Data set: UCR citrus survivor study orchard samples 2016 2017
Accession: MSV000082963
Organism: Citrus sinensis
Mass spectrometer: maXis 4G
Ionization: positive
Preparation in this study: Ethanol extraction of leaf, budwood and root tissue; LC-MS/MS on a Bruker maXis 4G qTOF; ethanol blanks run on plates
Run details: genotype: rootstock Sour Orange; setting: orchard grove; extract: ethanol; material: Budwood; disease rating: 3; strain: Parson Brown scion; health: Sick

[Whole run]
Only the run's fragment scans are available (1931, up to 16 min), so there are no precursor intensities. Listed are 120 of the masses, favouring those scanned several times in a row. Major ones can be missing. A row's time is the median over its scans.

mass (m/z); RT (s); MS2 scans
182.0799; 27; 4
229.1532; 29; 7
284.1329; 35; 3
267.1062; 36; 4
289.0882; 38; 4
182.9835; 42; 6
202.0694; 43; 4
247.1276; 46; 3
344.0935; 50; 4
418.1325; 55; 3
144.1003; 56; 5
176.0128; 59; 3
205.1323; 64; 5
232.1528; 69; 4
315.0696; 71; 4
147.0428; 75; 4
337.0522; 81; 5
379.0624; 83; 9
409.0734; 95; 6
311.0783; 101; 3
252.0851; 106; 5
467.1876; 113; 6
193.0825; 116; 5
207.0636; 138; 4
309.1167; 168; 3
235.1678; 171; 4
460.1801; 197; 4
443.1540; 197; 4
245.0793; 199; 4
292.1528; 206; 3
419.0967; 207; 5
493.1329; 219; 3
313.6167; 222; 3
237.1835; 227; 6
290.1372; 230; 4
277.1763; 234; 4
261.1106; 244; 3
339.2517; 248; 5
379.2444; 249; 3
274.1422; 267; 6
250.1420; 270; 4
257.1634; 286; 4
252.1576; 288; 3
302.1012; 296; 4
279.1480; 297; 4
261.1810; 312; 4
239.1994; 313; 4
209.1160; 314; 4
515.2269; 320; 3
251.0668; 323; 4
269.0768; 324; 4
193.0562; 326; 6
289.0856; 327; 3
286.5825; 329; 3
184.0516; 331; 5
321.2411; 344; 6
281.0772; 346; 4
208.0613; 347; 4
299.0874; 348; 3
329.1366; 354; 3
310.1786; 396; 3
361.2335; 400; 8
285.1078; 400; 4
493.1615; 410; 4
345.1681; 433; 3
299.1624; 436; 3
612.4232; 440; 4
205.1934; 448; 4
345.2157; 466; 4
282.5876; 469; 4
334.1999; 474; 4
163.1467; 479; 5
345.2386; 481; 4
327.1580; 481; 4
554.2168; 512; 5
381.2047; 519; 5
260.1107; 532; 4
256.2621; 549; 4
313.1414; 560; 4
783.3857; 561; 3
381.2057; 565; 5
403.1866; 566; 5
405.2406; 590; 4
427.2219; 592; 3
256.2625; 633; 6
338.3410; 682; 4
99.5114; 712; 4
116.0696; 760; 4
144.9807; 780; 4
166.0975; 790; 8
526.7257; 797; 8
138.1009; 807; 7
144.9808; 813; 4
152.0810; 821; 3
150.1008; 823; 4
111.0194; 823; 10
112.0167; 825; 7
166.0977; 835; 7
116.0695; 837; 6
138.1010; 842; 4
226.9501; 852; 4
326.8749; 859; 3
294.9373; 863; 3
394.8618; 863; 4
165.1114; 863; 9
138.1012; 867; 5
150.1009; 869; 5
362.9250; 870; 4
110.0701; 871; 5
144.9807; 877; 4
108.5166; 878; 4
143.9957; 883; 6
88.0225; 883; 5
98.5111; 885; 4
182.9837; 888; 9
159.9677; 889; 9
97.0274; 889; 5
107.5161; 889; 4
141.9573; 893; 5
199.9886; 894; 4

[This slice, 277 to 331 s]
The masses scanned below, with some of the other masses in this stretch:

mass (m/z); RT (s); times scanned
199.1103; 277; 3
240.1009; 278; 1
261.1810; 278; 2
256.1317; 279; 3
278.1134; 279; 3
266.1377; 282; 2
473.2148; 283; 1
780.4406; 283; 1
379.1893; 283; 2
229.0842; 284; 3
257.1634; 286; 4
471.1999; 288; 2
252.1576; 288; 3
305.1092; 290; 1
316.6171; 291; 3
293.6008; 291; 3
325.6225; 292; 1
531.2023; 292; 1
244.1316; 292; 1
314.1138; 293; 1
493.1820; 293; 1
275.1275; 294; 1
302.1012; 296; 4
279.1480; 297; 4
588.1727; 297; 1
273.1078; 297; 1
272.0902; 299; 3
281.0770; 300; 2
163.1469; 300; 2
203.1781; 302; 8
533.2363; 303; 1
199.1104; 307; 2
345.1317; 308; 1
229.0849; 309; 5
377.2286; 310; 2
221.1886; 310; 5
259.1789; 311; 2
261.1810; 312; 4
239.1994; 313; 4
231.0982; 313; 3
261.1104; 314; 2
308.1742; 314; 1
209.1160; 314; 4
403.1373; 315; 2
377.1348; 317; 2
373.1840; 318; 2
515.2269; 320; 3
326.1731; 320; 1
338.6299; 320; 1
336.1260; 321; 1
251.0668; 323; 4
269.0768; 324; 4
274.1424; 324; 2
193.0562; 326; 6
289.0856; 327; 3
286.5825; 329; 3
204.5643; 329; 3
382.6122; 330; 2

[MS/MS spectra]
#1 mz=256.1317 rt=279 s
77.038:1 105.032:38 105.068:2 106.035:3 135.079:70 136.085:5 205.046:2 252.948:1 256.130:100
Composition C16H18NO2+; not identified further. Class: Benzene and substituted derivatives.
Fragment ions: 256.130: C16H18NO2+ (precursor); 135.079: C9H11O+; 105.032: C7H5O+

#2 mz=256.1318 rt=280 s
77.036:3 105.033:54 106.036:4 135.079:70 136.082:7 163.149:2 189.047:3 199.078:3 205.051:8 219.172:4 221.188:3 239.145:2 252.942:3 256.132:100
Composition C16H18NO2+; not identified further. Class: Benzene and substituted derivatives.
Fragment ions: 256.132: C16H18NO2+ (precursor); 135.079: C9H11O+; 105.033: C7H5O+

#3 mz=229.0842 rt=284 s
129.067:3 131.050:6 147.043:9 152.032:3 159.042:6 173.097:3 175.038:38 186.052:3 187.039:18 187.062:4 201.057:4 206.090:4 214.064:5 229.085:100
Composition C14H13O3+; not identified further. Class: Coumarins and derivatives.
Structure candidates, most likely first: Marmesin, CC(C)(O)C1Cc2cc3ccc(=O)oc3cc2O1 as [M+H-H2O]+ (0.21); angenomalin, C=C(C)C1Cc2c(ccc3ccc(=O)oc23)O1 as [M+H]+ (0.12); CC1(C)Oc2ccc3ccc(=O)oc3c2CC1O as [M+H-H2O]+ (0.09); 2-prop-1-en-2-yl-2,3-dihydrofuro[2,3-g]chromen-6-one, C=C(C)C1Cc2cc3oc(=O)ccc3cc2O1 as [M+H]+ (0.06); something else (0.52)
Fragment ions: 229.085: C14H13O3+ (precursor); 175.038: C10H7O3+; 159.042: C10H7O2+; 147.043: C9H7O2+

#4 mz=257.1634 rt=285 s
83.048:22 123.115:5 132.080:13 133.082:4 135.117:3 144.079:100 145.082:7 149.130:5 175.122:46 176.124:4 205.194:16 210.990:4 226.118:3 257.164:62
Likely formula C16H20N2O ([M+H]+, ion C16H21N2O+). Class: Indoles and derivatives.
Structure candidates for C16H20N2O [M+H]+, most likely first: CC(C)=CC(=O)N(C)CCc1c[nH]c2ccccc12 (in silico) (0.16); something else (0.84)
Fragment ions: 257.164: C16H21N2O+ (precursor); 175.122: C11H15N2+; 149.130: C11H17+; 144.079: C10H10N+; 132.080: C9H10N+; 123.115: C9H15+; 83.048: C5H7O+

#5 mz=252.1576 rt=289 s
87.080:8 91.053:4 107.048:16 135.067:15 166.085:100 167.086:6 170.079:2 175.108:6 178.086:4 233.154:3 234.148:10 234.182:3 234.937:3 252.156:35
Likely formula C14H21NO3 ([M+H]+, ion C14H22NO3+). Class: Phenol ethers.
Fragment ions: 252.156: C14H22NO3+ (precursor); 166.085: C9H12NO2+; 135.067: C8H9NO+•; 107.048: C7H7O+; 87.080: C5H11O+

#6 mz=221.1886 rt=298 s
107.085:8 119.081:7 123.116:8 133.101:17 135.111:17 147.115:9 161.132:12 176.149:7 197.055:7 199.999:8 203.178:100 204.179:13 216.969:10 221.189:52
Composition C15H25O+; not identified further.
Structure candidates for C15H24O [M+H]+, most likely first: b-Caryophyllene oxide, C=C1CCC2OC2(C)CCC2C1CC2(C)C (0.34); something else (0.66)
Fragment ions: 221.189: C15H25O+ (precursor); 203.178: C15H23+; 161.132: C12H17+; 147.115: C11H15+; 133.101: C10H13+; 123.116: C9H15+; 107.085: C8H11+

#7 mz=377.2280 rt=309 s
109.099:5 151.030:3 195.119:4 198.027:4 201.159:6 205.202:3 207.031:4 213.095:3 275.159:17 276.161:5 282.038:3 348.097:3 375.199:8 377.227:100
Ion formula probably C20H34NaO5+.

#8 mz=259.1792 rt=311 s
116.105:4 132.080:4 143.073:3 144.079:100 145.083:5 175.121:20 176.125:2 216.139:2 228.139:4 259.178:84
Likely formula C16H22N2O ([M+H]+, ion C16H23N2O+). Class: Indoles and derivatives.
Fragment ions: 259.178: C16H23N2O+ (precursor); 175.121: C11H15N2+; 144.079: C10H10N+; 132.080: C9H10N+; 116.105: C6H14NO+

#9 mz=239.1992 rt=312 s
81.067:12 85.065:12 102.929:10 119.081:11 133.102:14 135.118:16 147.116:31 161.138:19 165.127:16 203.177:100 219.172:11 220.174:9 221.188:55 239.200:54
Ranked ion formulas (unconfirmed): C15H27O2+, score 0.53. If C15H27O2+: peaks explained: 221.188 C15H25O+, 203.177 C15H23+, 165.127 C11H17O+. Neutral losses: H2O to 221.188, 2 H2O to 203.177.

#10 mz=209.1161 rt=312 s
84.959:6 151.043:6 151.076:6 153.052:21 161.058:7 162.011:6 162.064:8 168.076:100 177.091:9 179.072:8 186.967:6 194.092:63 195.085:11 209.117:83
Likely formula C12H16O3 ([M+H]+, ion C12H17O3+). A better scan would help confirm this.
Structure candidates for C12H16O3 [M+H]+, most likely first: Elemicin, C=CCc1cc(OC)c(OC)c(OC)c1 (0.23); gamma-Asarone, C=CCc1cc(OC)c(OC)cc1OC (0.14); alpha-Asarone, CC=Cc1cc(OC)c(OC)cc1OC (0.12); 1,3,5-trimethoxy-2-prop-2-enylbenzene, C=CCc1c(OC)cc(OC)cc1OC (0.03); something else (0.48)
Fragment ions: 209.117: C12H17O3+ (precursor); 194.092: C11H14O3+•; 168.076: C9H12O3+•; 161.058: C10H9O2+

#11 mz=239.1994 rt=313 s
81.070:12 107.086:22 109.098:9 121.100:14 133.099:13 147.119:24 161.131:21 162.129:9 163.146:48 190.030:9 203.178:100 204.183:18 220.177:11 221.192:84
Composition C15H27O2+; not identified further.
Fragment ions: 203.178: C15H23+; 163.146: C12H19+; 161.131: C12H17+; 121.100: C9H13+; 81.070: C6H9+

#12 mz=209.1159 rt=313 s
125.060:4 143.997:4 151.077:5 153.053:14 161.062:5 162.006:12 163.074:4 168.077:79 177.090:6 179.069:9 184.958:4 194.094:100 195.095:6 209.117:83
Composition C12H17O3+; not identified further. A better scan would help confirm this.

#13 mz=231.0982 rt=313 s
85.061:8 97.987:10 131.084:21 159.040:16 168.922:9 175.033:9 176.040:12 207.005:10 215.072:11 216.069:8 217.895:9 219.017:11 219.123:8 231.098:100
Comes out with scan 10, and together they fit one molecule, C12H16O3, as [M+H]+ there and [M+Na]+ here. The ion is then C12H16NaO3+.

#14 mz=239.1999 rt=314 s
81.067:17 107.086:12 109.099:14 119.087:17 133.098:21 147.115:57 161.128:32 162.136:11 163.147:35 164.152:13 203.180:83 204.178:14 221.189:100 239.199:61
Composition C15H27O2+; not identified further. A better scan would help confirm this.

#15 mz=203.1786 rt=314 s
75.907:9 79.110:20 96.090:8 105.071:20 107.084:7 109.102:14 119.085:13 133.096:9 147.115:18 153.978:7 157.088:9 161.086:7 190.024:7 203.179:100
Neutral losses: C4H8 to 147.115. By mass alone: 147.115 C11H15+, 119.085 C9H11+, 107.084 C8H11+.

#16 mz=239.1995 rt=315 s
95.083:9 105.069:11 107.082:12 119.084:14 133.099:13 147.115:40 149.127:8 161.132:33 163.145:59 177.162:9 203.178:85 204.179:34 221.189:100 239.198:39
Composition C15H27O2+; not identified further. Class: Prenol lipids.
Fragment ions: 239.198: C15H27O2+ (precursor); 221.189: C15H25O+; 203.178: C15H23+; 177.162: C13H21+; 119.084: C9H11+; 105.069: C8H9+

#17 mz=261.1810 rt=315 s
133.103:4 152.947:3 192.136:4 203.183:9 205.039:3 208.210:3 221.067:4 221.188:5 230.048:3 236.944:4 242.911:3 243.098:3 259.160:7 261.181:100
Composition C15H26NaO2+; not identified further. This ion alone may not settle the call.

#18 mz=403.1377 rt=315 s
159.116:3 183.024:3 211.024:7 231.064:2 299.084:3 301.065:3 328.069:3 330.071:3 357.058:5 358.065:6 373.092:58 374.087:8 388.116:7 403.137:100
Composition C21H23O8+; not identified further. A better scan would help confirm this.

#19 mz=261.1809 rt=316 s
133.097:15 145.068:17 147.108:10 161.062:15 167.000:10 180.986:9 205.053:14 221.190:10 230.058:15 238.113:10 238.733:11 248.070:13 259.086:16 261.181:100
Composition C15H26NaO2+; not identified further. This ion alone may not settle the call.

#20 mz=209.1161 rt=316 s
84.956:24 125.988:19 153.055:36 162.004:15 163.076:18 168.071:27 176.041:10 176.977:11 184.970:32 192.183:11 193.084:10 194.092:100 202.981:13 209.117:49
Ion formula probably C12H17O3+.

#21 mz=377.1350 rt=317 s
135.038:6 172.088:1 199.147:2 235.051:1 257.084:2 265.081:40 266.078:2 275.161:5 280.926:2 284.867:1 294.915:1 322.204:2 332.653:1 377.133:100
Likely formula C21H22O5 ([M+Na]+, ion C21H22NaO5+). A better scan would help confirm this.
Fragment ions: 377.133: C21H22NaO5+ (precursor); 265.081: C15H14NaO3+

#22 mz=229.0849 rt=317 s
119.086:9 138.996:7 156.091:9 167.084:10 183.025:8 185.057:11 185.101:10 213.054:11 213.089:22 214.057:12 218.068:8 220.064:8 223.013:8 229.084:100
Composition C14H13O3+; not identified further.

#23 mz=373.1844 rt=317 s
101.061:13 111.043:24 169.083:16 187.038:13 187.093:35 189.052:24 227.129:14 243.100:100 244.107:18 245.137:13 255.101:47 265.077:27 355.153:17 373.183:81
Ion formula probably C18H29O8+. A better scan would help confirm this.

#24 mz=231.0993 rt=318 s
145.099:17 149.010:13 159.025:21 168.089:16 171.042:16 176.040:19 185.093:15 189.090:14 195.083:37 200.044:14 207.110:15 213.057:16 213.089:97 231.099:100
Elutes with scan 10, and the two masses fit one molecule, C12H16O3, as [M+H]+ there and [M+Na]+ here. From this scan alone: Ion formula probably C14H15O3+.

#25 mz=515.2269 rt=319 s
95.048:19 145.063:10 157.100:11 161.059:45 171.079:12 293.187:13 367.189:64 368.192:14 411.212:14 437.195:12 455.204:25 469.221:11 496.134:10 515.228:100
Neutral losses: CH2O2 to 469.221, C2H4O2 to 455.204. By mass alone: 157.100 C12H13+.

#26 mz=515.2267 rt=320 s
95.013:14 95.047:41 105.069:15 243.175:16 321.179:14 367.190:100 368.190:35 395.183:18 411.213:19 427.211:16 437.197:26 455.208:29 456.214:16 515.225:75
By mass alone: 105.069 C8H9+.

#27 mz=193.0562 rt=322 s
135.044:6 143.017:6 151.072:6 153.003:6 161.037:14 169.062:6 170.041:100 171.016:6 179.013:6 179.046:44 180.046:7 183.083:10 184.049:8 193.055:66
Reads as calcium adduct ion (CaC6H17O2S+).

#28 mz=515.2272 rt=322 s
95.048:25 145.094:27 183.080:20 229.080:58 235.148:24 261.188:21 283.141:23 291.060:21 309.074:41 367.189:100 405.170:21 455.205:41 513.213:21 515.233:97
Neutral losses: C2H4O2 to 455.205.

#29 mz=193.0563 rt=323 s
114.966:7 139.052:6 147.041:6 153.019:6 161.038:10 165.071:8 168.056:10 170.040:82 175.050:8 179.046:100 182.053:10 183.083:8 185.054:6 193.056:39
Reads as calcium adduct ion (CaC6H17O2S+).

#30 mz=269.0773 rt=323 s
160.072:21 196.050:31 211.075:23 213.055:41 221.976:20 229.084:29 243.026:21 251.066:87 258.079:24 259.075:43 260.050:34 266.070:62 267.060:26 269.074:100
Neutral losses: H2O to 251.066.

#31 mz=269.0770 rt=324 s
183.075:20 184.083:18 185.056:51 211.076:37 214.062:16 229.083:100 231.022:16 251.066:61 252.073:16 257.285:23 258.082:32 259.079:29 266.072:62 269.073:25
Ion formula probably C14H14NaO4+.

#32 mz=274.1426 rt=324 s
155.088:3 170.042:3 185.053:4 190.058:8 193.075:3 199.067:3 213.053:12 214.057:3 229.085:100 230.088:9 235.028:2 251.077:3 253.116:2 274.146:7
Ion formula probably C16H20NO3+. A better scan would help confirm this.
Fragment ions: 229.085: C14H13O3+

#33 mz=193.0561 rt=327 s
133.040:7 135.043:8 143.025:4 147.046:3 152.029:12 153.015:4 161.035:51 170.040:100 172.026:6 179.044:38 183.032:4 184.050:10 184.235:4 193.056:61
Reads as calcium adduct ion (CaC6H17O2S+).

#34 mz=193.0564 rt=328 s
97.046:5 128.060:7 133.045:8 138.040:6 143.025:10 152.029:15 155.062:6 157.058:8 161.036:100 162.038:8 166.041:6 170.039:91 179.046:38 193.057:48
Reads as calcium adduct ion (CaC6H17O2S+).

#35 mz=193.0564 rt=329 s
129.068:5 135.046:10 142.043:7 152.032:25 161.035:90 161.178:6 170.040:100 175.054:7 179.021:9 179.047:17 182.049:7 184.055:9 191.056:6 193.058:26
Reads as calcium adduct ion (CaC6H17O2S+).

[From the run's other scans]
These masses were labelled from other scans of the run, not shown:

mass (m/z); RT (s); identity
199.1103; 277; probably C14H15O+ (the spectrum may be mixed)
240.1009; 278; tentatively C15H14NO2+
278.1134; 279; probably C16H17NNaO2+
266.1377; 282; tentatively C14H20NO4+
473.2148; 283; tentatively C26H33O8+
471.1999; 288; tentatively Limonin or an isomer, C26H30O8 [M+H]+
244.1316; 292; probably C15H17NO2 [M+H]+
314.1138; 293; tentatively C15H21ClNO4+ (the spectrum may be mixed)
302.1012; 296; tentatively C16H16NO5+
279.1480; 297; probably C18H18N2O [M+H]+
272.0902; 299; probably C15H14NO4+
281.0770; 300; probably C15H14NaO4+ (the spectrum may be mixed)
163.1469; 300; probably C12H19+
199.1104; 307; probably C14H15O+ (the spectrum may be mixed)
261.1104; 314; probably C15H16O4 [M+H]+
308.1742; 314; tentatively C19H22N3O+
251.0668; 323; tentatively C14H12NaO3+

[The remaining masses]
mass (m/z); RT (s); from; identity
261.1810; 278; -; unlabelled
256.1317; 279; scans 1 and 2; C16H18NO2+
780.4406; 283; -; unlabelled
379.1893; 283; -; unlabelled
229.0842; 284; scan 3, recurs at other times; C14H13O3+ (perhaps background, or a peak's tail)
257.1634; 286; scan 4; probably C16H20N2O [M+H]+
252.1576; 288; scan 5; probably C14H21NO3 [M+H]+
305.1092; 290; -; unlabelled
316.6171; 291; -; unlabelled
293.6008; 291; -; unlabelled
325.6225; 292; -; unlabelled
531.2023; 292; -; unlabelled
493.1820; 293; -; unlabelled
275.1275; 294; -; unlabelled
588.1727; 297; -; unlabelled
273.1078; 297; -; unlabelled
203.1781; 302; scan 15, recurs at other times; unlabelled (perhaps background, or a peak's tail)
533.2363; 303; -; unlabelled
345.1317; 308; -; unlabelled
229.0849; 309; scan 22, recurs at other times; probably C14H13O3+ (perhaps background, or a peak's tail)
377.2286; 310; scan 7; tentatively C20H34NaO5+
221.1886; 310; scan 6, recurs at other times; C15H25O+ (perhaps background, or a peak's tail)
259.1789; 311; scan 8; probably C16H22N2O [M+H]+
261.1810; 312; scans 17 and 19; probably C15H26NaO2+
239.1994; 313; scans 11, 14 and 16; C15H27O2+
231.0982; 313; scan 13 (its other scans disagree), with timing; probably [M+Na]+ of the molecule that gives 209.1160 (C12H16O3)
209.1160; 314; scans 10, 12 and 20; probably C12H16O3 [M+H]+
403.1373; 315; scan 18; probably C21H23O8+
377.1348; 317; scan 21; probably C21H22O5 [M+Na]+
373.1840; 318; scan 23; tentatively C18H29O8+
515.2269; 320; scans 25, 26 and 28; unlabelled
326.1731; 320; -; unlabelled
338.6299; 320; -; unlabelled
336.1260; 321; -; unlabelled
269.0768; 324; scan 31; tentatively C14H14NaO4+
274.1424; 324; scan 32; tentatively C16H20NO3+
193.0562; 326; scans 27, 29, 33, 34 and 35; probably a calcium adduct ion
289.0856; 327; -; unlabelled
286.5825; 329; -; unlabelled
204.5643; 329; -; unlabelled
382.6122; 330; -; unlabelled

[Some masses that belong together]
- At 314 s, 2 masses probably come from one molecule, C12H16O3: 209.1160 [M+H]+ and 231.0982 [M+Na]+.